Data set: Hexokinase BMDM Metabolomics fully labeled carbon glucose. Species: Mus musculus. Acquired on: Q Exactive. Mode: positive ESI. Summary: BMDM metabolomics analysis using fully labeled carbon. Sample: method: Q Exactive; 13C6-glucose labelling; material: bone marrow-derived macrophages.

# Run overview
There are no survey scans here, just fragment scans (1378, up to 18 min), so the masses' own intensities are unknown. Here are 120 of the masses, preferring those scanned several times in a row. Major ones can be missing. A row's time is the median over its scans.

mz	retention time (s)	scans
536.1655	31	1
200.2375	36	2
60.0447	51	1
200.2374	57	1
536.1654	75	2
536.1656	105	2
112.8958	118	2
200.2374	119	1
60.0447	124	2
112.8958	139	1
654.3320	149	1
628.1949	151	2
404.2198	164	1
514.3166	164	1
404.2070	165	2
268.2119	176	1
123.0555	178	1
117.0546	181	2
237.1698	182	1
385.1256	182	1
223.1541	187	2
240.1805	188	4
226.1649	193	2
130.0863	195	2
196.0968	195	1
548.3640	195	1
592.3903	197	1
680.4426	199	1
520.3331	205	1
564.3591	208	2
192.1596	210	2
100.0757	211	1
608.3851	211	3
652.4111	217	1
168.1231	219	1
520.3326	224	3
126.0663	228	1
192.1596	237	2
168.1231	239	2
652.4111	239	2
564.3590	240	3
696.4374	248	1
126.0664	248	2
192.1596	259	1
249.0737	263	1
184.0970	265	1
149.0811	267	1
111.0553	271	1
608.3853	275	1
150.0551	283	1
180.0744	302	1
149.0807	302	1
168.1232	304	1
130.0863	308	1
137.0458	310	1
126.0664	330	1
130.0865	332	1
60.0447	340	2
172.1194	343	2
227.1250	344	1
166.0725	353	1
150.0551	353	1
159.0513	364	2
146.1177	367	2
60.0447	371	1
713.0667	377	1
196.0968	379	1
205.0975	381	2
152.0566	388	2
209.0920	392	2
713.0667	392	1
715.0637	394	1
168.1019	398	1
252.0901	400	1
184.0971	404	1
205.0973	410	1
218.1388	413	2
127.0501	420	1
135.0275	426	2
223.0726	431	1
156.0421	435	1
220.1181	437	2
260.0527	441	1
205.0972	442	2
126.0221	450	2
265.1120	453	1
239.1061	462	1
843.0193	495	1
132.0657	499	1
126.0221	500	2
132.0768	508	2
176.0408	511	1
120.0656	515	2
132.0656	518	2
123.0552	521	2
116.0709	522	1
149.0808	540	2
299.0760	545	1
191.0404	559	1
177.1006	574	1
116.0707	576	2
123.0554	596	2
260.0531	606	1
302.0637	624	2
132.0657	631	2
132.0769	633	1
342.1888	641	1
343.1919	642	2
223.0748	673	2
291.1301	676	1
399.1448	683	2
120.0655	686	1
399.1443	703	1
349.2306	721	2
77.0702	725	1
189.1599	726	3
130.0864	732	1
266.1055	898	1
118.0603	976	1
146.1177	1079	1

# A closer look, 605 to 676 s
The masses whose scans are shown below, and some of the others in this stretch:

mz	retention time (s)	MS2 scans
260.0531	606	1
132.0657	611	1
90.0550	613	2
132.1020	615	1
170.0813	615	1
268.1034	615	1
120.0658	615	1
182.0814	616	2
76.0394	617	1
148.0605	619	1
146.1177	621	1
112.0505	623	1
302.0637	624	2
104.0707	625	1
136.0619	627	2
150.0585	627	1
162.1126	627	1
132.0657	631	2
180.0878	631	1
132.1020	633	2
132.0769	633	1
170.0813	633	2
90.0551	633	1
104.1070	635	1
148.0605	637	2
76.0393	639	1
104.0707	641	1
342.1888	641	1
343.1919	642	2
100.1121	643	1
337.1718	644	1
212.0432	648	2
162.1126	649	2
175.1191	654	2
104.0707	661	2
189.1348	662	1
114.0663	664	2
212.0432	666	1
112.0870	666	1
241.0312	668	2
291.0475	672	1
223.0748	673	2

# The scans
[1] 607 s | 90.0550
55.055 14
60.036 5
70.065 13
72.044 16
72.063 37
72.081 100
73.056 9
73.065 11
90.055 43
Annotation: Precursor loses H2O to 72.044. Likely formula C3H7NO2 ([M+H]+, ion C3H8NO2+).

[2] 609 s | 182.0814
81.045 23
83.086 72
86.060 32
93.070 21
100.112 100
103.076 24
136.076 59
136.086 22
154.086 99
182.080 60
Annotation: Precursor loses CO to 154.086, CH2O2 to 136.076. Ion formula C9H12NO3+; adduct and structure open.
Chance of each structure for C9H11NO3 [M+H]+:
- Tyrosine, NC(Cc1ccc(O)cc1)C(=O)O 15%
- CC12C(=O)N=C(O)C1C1CCC2O1 5%
- none of these 80%

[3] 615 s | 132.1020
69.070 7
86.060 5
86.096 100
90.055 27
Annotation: Fragment formulas: 90.055 C3H8NO2+, 86.096 C5H12N+, 86.060 C4H8NO+, 69.070 C5H9+. Likely formula C6H13NO2 ([M+H]+, ion C6H14NO2+). Likely class: Carboxylic acids and derivatives.
Chance of each structure for C6H13NO2 [M+H]+:
- Leucine, CC(C)CC(N)C(=O)O 46%
- Isoleucine, CCC(C)C(N)C(=O)O 6%
- none of these 48%

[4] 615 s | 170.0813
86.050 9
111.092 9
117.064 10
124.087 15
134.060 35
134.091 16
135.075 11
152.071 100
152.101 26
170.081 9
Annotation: Precursor loses H2O to 152.071, 2 H2O to 134.060. Likely formula C8H11NO3 ([M+H]+, ion C8H12NO3+).
Chance of each structure for C8H11NO3 [M+H]+:
- pyridoxine, Cc1ncc(CO)c(CO)c1O 33%
- Norepinephrine, NCC(O)c1ccc(O)c(O)c1 8%
- 2,5-bis(hydroxymethyl)-4-methylpyridin-3-ol, Cc1c(CO)cnc(CO)c1O 3%
- none of these 56%

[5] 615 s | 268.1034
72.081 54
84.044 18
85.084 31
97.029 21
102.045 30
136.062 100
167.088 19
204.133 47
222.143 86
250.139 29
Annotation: Precursor loses C5H8O4 to 136.062. Ion formula C10H14N5O4+; adduct and structure open. A better scan would help confirm this.

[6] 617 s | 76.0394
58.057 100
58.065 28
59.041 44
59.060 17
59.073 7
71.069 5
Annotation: Ion formula C2H6NO2+; adduct and structure open. Much of the strong signal is not assigned to this ion.

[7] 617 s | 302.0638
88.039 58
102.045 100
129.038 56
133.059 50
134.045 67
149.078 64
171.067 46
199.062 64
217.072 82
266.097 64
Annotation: Ion formula C8H17NO9P+; adduct and structure open.

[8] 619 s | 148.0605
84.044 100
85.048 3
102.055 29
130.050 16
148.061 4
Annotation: Assigned ions: 102.055 C4H8NO2+, 84.044 C4H6NO+. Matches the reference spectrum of glutamic acid. Formula C5H9NO4, ion [M+H]+, structure NC(CCC(=O)O)C(=O)O. Belongs to Organic acids and derivatives / Carboxylic acids and derivatives.

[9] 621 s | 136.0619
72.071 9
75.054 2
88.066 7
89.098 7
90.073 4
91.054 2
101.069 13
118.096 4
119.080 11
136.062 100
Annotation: Ion formula probably C5H6N5+.

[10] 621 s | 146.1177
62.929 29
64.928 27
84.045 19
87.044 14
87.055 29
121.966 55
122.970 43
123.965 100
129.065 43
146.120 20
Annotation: Precursor loses C3H9N to 87.044. Fragment formulas: 87.044 C4H7O2+, 84.045 C4H6NO+. Ion formula probably C7H16NO2+. Much of the strong signal is not assigned to this ion.

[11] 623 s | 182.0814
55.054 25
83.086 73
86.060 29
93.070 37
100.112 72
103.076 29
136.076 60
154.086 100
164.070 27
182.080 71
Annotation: Fragment formulas: 164.070 C9H10NO2+, 154.086 C8H12NO2+, 136.076 C8H10NO+, 93.070 C7H9+, 86.060 C4H8NO+, 83.086 C6H11+. Ion formula C9H12NO3+; adduct and structure open.
Chance of each structure for C9H11NO3 [M+H]+:
- Tyrosine, NC(Cc1ccc(O)cc1)C(=O)O 15%
- CC12C(=O)N=C(O)C1C1CCC2O1 5%
- none of these 80%

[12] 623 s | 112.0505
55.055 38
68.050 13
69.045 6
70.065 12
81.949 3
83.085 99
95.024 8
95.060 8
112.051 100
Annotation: Assigned ions: 95.024 C4H3N2O+, 69.045 C3H5N2+. Likely formula C4H5N3O ([M+H]+, ion C4H6N3O+).

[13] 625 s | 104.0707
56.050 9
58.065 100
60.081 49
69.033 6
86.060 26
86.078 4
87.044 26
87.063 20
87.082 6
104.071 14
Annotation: Fragments: 87.044 C4H7O2+, 60.081 C3H10N+, 58.065 C3H8N+. Likely formula C4H9NO2 ([M+H]+, ion C4H10NO2+).

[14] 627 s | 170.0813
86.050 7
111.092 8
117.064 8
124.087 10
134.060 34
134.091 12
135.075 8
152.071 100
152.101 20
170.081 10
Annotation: Precursor loses H2O to 152.071, 2 H2O to 134.060. Peaks explained: 152.071 C8H10NO2+, 134.060 C8H8NO+. Likely formula C8H11NO3 ([M+H]+, ion C8H12NO3+).
Chance of each structure for C8H11NO3 [M+H]+:
- pyridoxine, Cc1ncc(CO)c(CO)c1O 33%
- Norepinephrine, NCC(O)c1ccc(O)c(O)c1 8%
- 2,5-bis(hydroxymethyl)-4-methylpyridin-3-ol, Cc1c(CO)cnc(CO)c1O 3%
- none of these 56%

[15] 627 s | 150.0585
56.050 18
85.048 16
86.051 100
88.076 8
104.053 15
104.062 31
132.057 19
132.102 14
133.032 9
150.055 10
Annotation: Precursor loses CH2O2 to 104.053. Ion formula probably C5H12NO2S+. Much of the strong signal is not assigned to this ion.

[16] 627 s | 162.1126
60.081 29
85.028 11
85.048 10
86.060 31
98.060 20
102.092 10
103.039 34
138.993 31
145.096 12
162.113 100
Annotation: Fragments: 103.039 C4H7O3+, 98.060 C5H8NO+, 86.060 C4H8NO+, 60.081 C3H10N+. Ion formula C7H16NO3+; adduct and structure open. Likely class: Organonitrogen compounds.

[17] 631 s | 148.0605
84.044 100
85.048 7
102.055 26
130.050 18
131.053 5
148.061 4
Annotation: Fragment formulas: 130.050 C5H8NO3+, 102.055 C4H8NO2+, 84.044 C4H6NO+. Neutral formula C5H9NO4 ([M+H]+); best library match glutamic acid, SMILES NC(CCC(=O)O)C(=O)O. No standard was run, so an isomer is possible. (Organic acids and derivatives > Carboxylic acids and derivatives)

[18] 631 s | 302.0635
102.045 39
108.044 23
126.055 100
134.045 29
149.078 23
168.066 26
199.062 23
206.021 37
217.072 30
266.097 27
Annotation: Assigned product ions: 206.021 C6H9NO5P+, 134.045 C4H8NO4+, 126.055 C6H8NO2+. [M+H]+ of C8H16NO9P; best candidate, uncertain: N-Acetyl-D-Glucosamine 6-Phosphate, CC(=O)NC1C(O)OC(COP(=O)(O)O)C(O)C1O.
Chance of each structure for C8H16NO9P [M+H]+:
- N-Acetyl-D-Glucosamine 6-Phosphate, CC(=O)NC1C(O)OC(COP(=O)(O)O)C(O)C1O 59%
- CC(=O)NC(C=O)C(O)C(O)C(O)COP(=O)(O)O 7%
- none of these 34%

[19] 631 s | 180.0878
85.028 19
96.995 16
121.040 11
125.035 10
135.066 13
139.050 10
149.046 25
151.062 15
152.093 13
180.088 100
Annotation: Precursor loses CO to 152.093, CH5N to 149.046, CH3NO to 135.066. Ion formula probably C7H10N5O+. A better scan would help confirm this.

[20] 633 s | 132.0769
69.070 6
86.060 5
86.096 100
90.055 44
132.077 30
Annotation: Ion formula C4H10N3O2+; adduct and structure open. Much of the strong signal is not assigned to this ion.

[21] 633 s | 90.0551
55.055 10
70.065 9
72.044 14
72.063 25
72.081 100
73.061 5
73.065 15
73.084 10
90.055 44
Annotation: Precursor loses H2O to 72.044. Ion formula C3H8NO2+; adduct and structure open. Possibly formed in the source.

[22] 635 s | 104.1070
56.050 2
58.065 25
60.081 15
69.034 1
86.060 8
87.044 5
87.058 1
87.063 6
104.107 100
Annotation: Assigned product ions: 60.081 C3H10N+, 58.065 C3H8N+. Ion formula C5H14NO+; adduct and structure open. Likely class: Organonitrogen compounds.

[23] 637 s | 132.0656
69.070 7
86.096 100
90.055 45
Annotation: Precursor loses C2H2O to 90.055. Likely formula C5H9NO3 ([M+H]+, ion C5H10NO3+). Much of the strong signal is not assigned to this ion.

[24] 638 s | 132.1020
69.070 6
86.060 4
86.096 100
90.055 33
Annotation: Fragment formulas: 90.055 C3H8NO2+, 86.096 C5H12N+. Likely formula C6H13NO2 ([M+H]+, ion C6H14NO2+).
Chance of each structure for C6H13NO2 [M+H]+:
- Leucine, CC(C)CC(N)C(=O)O 46%
- Isoleucine, CCC(C)C(N)C(=O)O 6%
- none of these 48%

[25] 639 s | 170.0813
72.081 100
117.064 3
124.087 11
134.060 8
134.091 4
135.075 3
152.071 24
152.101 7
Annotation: Assigned product ions: 152.071 C8H10NO2+, 134.060 C8H8NO+, 72.081 C4H10N+. Likely formula C8H11NO3 ([M+H]+, ion C8H12NO3+).

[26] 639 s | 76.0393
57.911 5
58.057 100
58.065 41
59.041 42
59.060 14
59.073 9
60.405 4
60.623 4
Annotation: Ion formula C2H6NO2+; adduct and structure open. Much of the strong signal is not assigned to this ion.

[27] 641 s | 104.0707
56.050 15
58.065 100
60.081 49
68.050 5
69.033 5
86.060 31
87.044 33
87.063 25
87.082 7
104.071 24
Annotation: Fragments: 87.044 C4H7O2+, 60.081 C3H10N+, 58.065 C3H8N+. Likely formula C4H9NO2 ([M+H]+, ion C4H10NO2+).

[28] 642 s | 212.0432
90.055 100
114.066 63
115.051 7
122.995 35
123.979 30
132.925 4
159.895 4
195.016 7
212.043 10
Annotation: Assigned ions: 195.016 C4H8N2O5P+, 123.979 CH3NO4P+, 115.051 C4H7N2O2+, 114.066 C4H8N3O+, 90.055 C3H8NO2+. Neutral formula C4H10N3O5P ([M+H]+); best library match Phosphocreatine, SMILES CN(CC(=O)O)C(=N)NP(=O)(O)O. A positional isomer or stereoisomer could give the same spectrum. (Organic acids and derivatives > Carboxylic acids and derivatives)

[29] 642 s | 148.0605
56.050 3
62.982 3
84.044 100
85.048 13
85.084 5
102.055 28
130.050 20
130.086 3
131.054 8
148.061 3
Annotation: Fragments: 130.050 C5H8NO3+, 102.055 C4H8NO2+, 84.044 C4H6NO+, 56.050 C3H6N+. Neutral formula C5H9NO4 ([M+H]+); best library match glutamic acid, SMILES NC(CCC(=O)O)C(=O)O. (Carboxylic acids and derivatives)

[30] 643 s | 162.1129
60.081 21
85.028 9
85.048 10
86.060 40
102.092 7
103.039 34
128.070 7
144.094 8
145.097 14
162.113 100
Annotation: Peaks explained: 103.039 C4H7O3+, 86.060 C4H8NO+, 85.028 C4H5O2+, 60.081 C3H10N+. Ion formula C7H16NO3+; adduct and structure open.

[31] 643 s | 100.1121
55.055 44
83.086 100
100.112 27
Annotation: Fragments: 83.086 C6H11+, 55.055 C4H7+. Ion formula C6H14N+; adduct and structure open.

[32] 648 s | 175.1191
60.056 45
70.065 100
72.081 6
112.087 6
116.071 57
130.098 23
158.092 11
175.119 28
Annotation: Neutral losses: H3N (ammonia) to 158.092. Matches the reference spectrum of Arginine. Formula C6H14N4O2, ion [M+H]+, structure N=C(N)NCCCC(N)C(=O)O.

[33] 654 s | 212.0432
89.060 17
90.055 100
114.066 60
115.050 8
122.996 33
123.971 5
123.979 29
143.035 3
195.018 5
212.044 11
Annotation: Fragment formulas: 195.018 C4H8N2O5P+, 123.979 CH3NO4P+, 115.050 C4H7N2O2+, 114.066 C4H8N3O+, 90.055 C3H8NO2+. C4H10N3O5P, seen as [M+H]+. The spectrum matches Phosphocreatine, CN(CC(=O)O)C(=N)NP(=O)(O)O (MSI level 2). A positional isomer or stereoisomer could give the same spectrum. Compound class: Organic acids and derivatives > Carboxylic acids and derivatives.

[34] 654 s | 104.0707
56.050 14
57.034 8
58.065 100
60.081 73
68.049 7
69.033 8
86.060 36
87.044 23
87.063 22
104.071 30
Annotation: Fragment formulas: 87.044 C4H7O2+, 86.060 C4H8NO+, 60.081 C3H10N+, 58.065 C3H8N+, 57.034 C3H5O+, 56.050 C3H6N+. Ion formula C4H10NO2+; adduct and structure open.

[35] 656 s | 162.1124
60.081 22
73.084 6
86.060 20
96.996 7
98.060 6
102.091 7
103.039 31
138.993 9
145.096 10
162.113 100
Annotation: Assigned ions: 103.039 C4H7O3+, 102.091 C5H12NO+, 86.060 C4H8NO+, 60.081 C3H10N+. Ion formula C7H16NO3+; adduct and structure open. Likely class: Organonitrogen compounds.

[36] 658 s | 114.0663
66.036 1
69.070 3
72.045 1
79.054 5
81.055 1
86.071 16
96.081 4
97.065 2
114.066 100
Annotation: Assigned product ions: 86.071 C3H8N3+, 72.045 C3H6NO+. Ion formula C4H8N3O+; adduct and structure open. Possibly formed in the source.

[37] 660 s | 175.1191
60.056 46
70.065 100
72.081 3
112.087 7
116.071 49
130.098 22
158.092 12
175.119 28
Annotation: The precursor loses H3N (ammonia) to 158.092. Putatively Arginine (C6H14N4O2, [M+H]+): N=C(N)NCCCC(N)C(=O)O. Compound class: Organic acids and derivatives / Carboxylic acids and derivatives.

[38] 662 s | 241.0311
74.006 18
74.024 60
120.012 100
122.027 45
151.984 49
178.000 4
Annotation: Assigned product ions: 151.984 C3H6NO2S2+, 120.012 C3H6NO2S+, 74.024 C2H4NO2+. C6H12N2O4S2, seen as [M+H]+. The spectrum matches Cystine, C(SSCC(N)C(=O)O)C(N)C(=O)O (MSI level 2). Stereochemistry is not determined. Class: Organic acids and derivatives > Carboxylic acids and derivatives.

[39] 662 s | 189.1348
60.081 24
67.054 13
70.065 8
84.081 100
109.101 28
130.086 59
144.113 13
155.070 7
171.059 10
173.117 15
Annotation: Assigned ions: 144.113 C6H14N3O+, 130.086 C6H12NO2+, 84.081 C5H10N+, 70.065 C4H8N+, 67.054 C5H7+, 60.081 C3H10N+. Ion formula C7H17N4O2+; adduct and structure open. Likely class: Carboxylic acids and derivatives.

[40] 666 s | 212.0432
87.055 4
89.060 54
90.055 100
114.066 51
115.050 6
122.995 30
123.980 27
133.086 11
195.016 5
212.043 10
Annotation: Assigned ions: 123.980 CH3NO4P+, 115.050 C4H7N2O2+, 114.066 C4H8N3O+, 90.055 C3H8NO2+. Level 3: C4H10N3O5P | [M+H]+ | Phosphocreatine or isomer | CN(CC(=O)O)C(=N)NP(=O)(O)O

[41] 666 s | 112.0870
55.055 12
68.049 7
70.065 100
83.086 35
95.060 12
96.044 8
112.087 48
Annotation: Assigned ions: 70.065 C4H8N+, 55.055 C4H7+. Likely formula C5H9N3 ([M+H]+, ion C5H10N3+).
Chance of each structure for C5H9N3 [M+H]+:
- 2,5-dihydropyrrole-1-carboximidamide, N=C(N)N1CC=CC1 23%
- 5-imino-3,4-dihydro-2H-pyridin-6-amine, N=C1CCCN=C1N 13%
- 6-methyl-4,5-dihydropyrimidin-2-amine, CC1=NC(N)=NCC1 7%
- none of these 57%

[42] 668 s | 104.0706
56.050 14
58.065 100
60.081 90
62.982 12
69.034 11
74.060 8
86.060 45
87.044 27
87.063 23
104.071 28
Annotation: Assigned product ions: 87.044 C4H7O2+, 86.060 C4H8NO+, 69.034 C4H5O+, 60.081 C3H10N+, 58.065 C3H8N+, 56.050 C3H6N+. Ion formula C4H10NO2+; adduct and structure open.

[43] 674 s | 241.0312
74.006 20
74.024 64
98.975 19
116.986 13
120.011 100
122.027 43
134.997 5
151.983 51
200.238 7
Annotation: Fragment formulas: 151.983 C3H6NO2S2+, 122.027 C3H8NO2S+, 120.011 C3H6NO2S+, 74.024 C2H4NO2+, 74.006 C2H4NS+. Putatively Cystine (C6H12N2O4S2, [M+H]+): NC(CSSCC(N)C(=O)O)C(=O)O Regioisomers cannot be ruled out by MS2. Belongs to Organic acids and derivatives > Carboxylic acids and derivatives.

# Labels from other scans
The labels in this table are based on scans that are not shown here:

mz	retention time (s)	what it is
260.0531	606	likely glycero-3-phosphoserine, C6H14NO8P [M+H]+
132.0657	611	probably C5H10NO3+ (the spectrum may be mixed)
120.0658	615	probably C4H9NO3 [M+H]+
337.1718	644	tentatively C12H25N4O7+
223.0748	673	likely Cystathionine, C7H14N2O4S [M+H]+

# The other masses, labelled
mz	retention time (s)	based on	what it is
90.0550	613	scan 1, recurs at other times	probably C3H7NO2 [M+H]+ (perhaps background, or a peak's tail)
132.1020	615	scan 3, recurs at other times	probably C6H13NO2 [M+H]+ (perhaps background, or a peak's tail)
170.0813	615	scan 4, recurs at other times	probably C8H11NO3 [M+H]+ (perhaps background, or a peak's tail)
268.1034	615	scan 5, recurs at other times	probably C10H14N5O4+ (perhaps background, or a peak's tail)
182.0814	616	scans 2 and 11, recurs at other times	C9H12NO3+ (perhaps background, or a peak's tail)
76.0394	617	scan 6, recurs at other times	probably C2H6NO2+ (the spectrum may be mixed) (perhaps background, or a peak's tail)
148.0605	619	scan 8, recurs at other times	putatively glutamic acid, C5H9NO4 [M+H]+ (perhaps background, or a peak's tail)
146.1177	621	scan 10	tentatively C7H16NO2+ (the spectrum may be mixed)
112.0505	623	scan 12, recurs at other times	probably C4H5N3O [M+H]+ (perhaps background, or a peak's tail)
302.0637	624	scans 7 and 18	tentatively N-Acetyl-D-Glucosamine 6-Phosphate, C8H16NO9P [M+H]+
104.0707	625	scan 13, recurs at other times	probably C4H9NO2 [M+H]+ (perhaps background, or a peak's tail)
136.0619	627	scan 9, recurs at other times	tentatively C5H6N5+ (perhaps background, or a peak's tail)
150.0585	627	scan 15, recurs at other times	tentatively C5H12NO2S+ (the spectrum may be mixed) (perhaps background, or a peak's tail)
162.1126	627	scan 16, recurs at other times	C7H16NO3+ (perhaps background, or a peak's tail)
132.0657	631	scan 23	probably C5H9NO3 [M+H]+ (the spectrum may be mixed)
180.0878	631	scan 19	tentatively C7H10N5O+
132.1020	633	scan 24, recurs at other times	probably C6H13NO2 [M+H]+ (perhaps background, or a peak's tail)
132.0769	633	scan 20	probably C4H10N3O2+ (the spectrum may be mixed)
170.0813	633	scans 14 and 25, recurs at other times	probably C8H11NO3 [M+H]+ (perhaps background, or a peak's tail)
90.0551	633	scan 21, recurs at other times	probably C3H8NO2+ (perhaps background, or a peak's tail)
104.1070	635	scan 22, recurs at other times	C5H14NO+ (perhaps background, or a peak's tail)
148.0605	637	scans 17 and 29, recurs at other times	putatively glutamic acid, C5H9NO4 [M+H]+ (perhaps background, or a peak's tail)
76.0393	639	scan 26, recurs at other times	probably C2H6NO2+ (the spectrum may be mixed) (perhaps background, or a peak's tail)
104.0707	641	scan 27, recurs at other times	probably C4H9NO2 [M+H]+ (perhaps background, or a peak's tail)
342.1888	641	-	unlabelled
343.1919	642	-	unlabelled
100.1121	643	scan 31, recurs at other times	C6H14N+ (perhaps background, or a peak's tail)
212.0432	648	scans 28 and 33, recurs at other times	putatively Phosphocreatine, C4H10N3O5P [M+H]+ (perhaps background, or a peak's tail)
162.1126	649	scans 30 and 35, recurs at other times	C7H16NO3+ (perhaps background, or a peak's tail)
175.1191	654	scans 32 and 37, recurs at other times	putatively Arginine, C6H14N4O2 [M+H]+ (perhaps background, or a peak's tail)
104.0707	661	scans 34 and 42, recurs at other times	C4H10NO2+ (perhaps background, or a peak's tail)
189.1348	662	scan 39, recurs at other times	C7H17N4O2+ (perhaps background, or a peak's tail)
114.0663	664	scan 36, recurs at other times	C4H8N3O+ (perhaps background, or a peak's tail)
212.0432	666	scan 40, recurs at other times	tentatively Phosphocreatine or an isomer, C4H10N3O5P [M+H]+ (perhaps background, or a peak's tail)
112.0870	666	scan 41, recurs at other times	probably C5H9N3 [M+H]+ (perhaps background, or a peak's tail)
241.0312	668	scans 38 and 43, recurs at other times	putatively Cystine, C6H12N2O4S2 [M+H]+ (perhaps background, or a peak's tail)
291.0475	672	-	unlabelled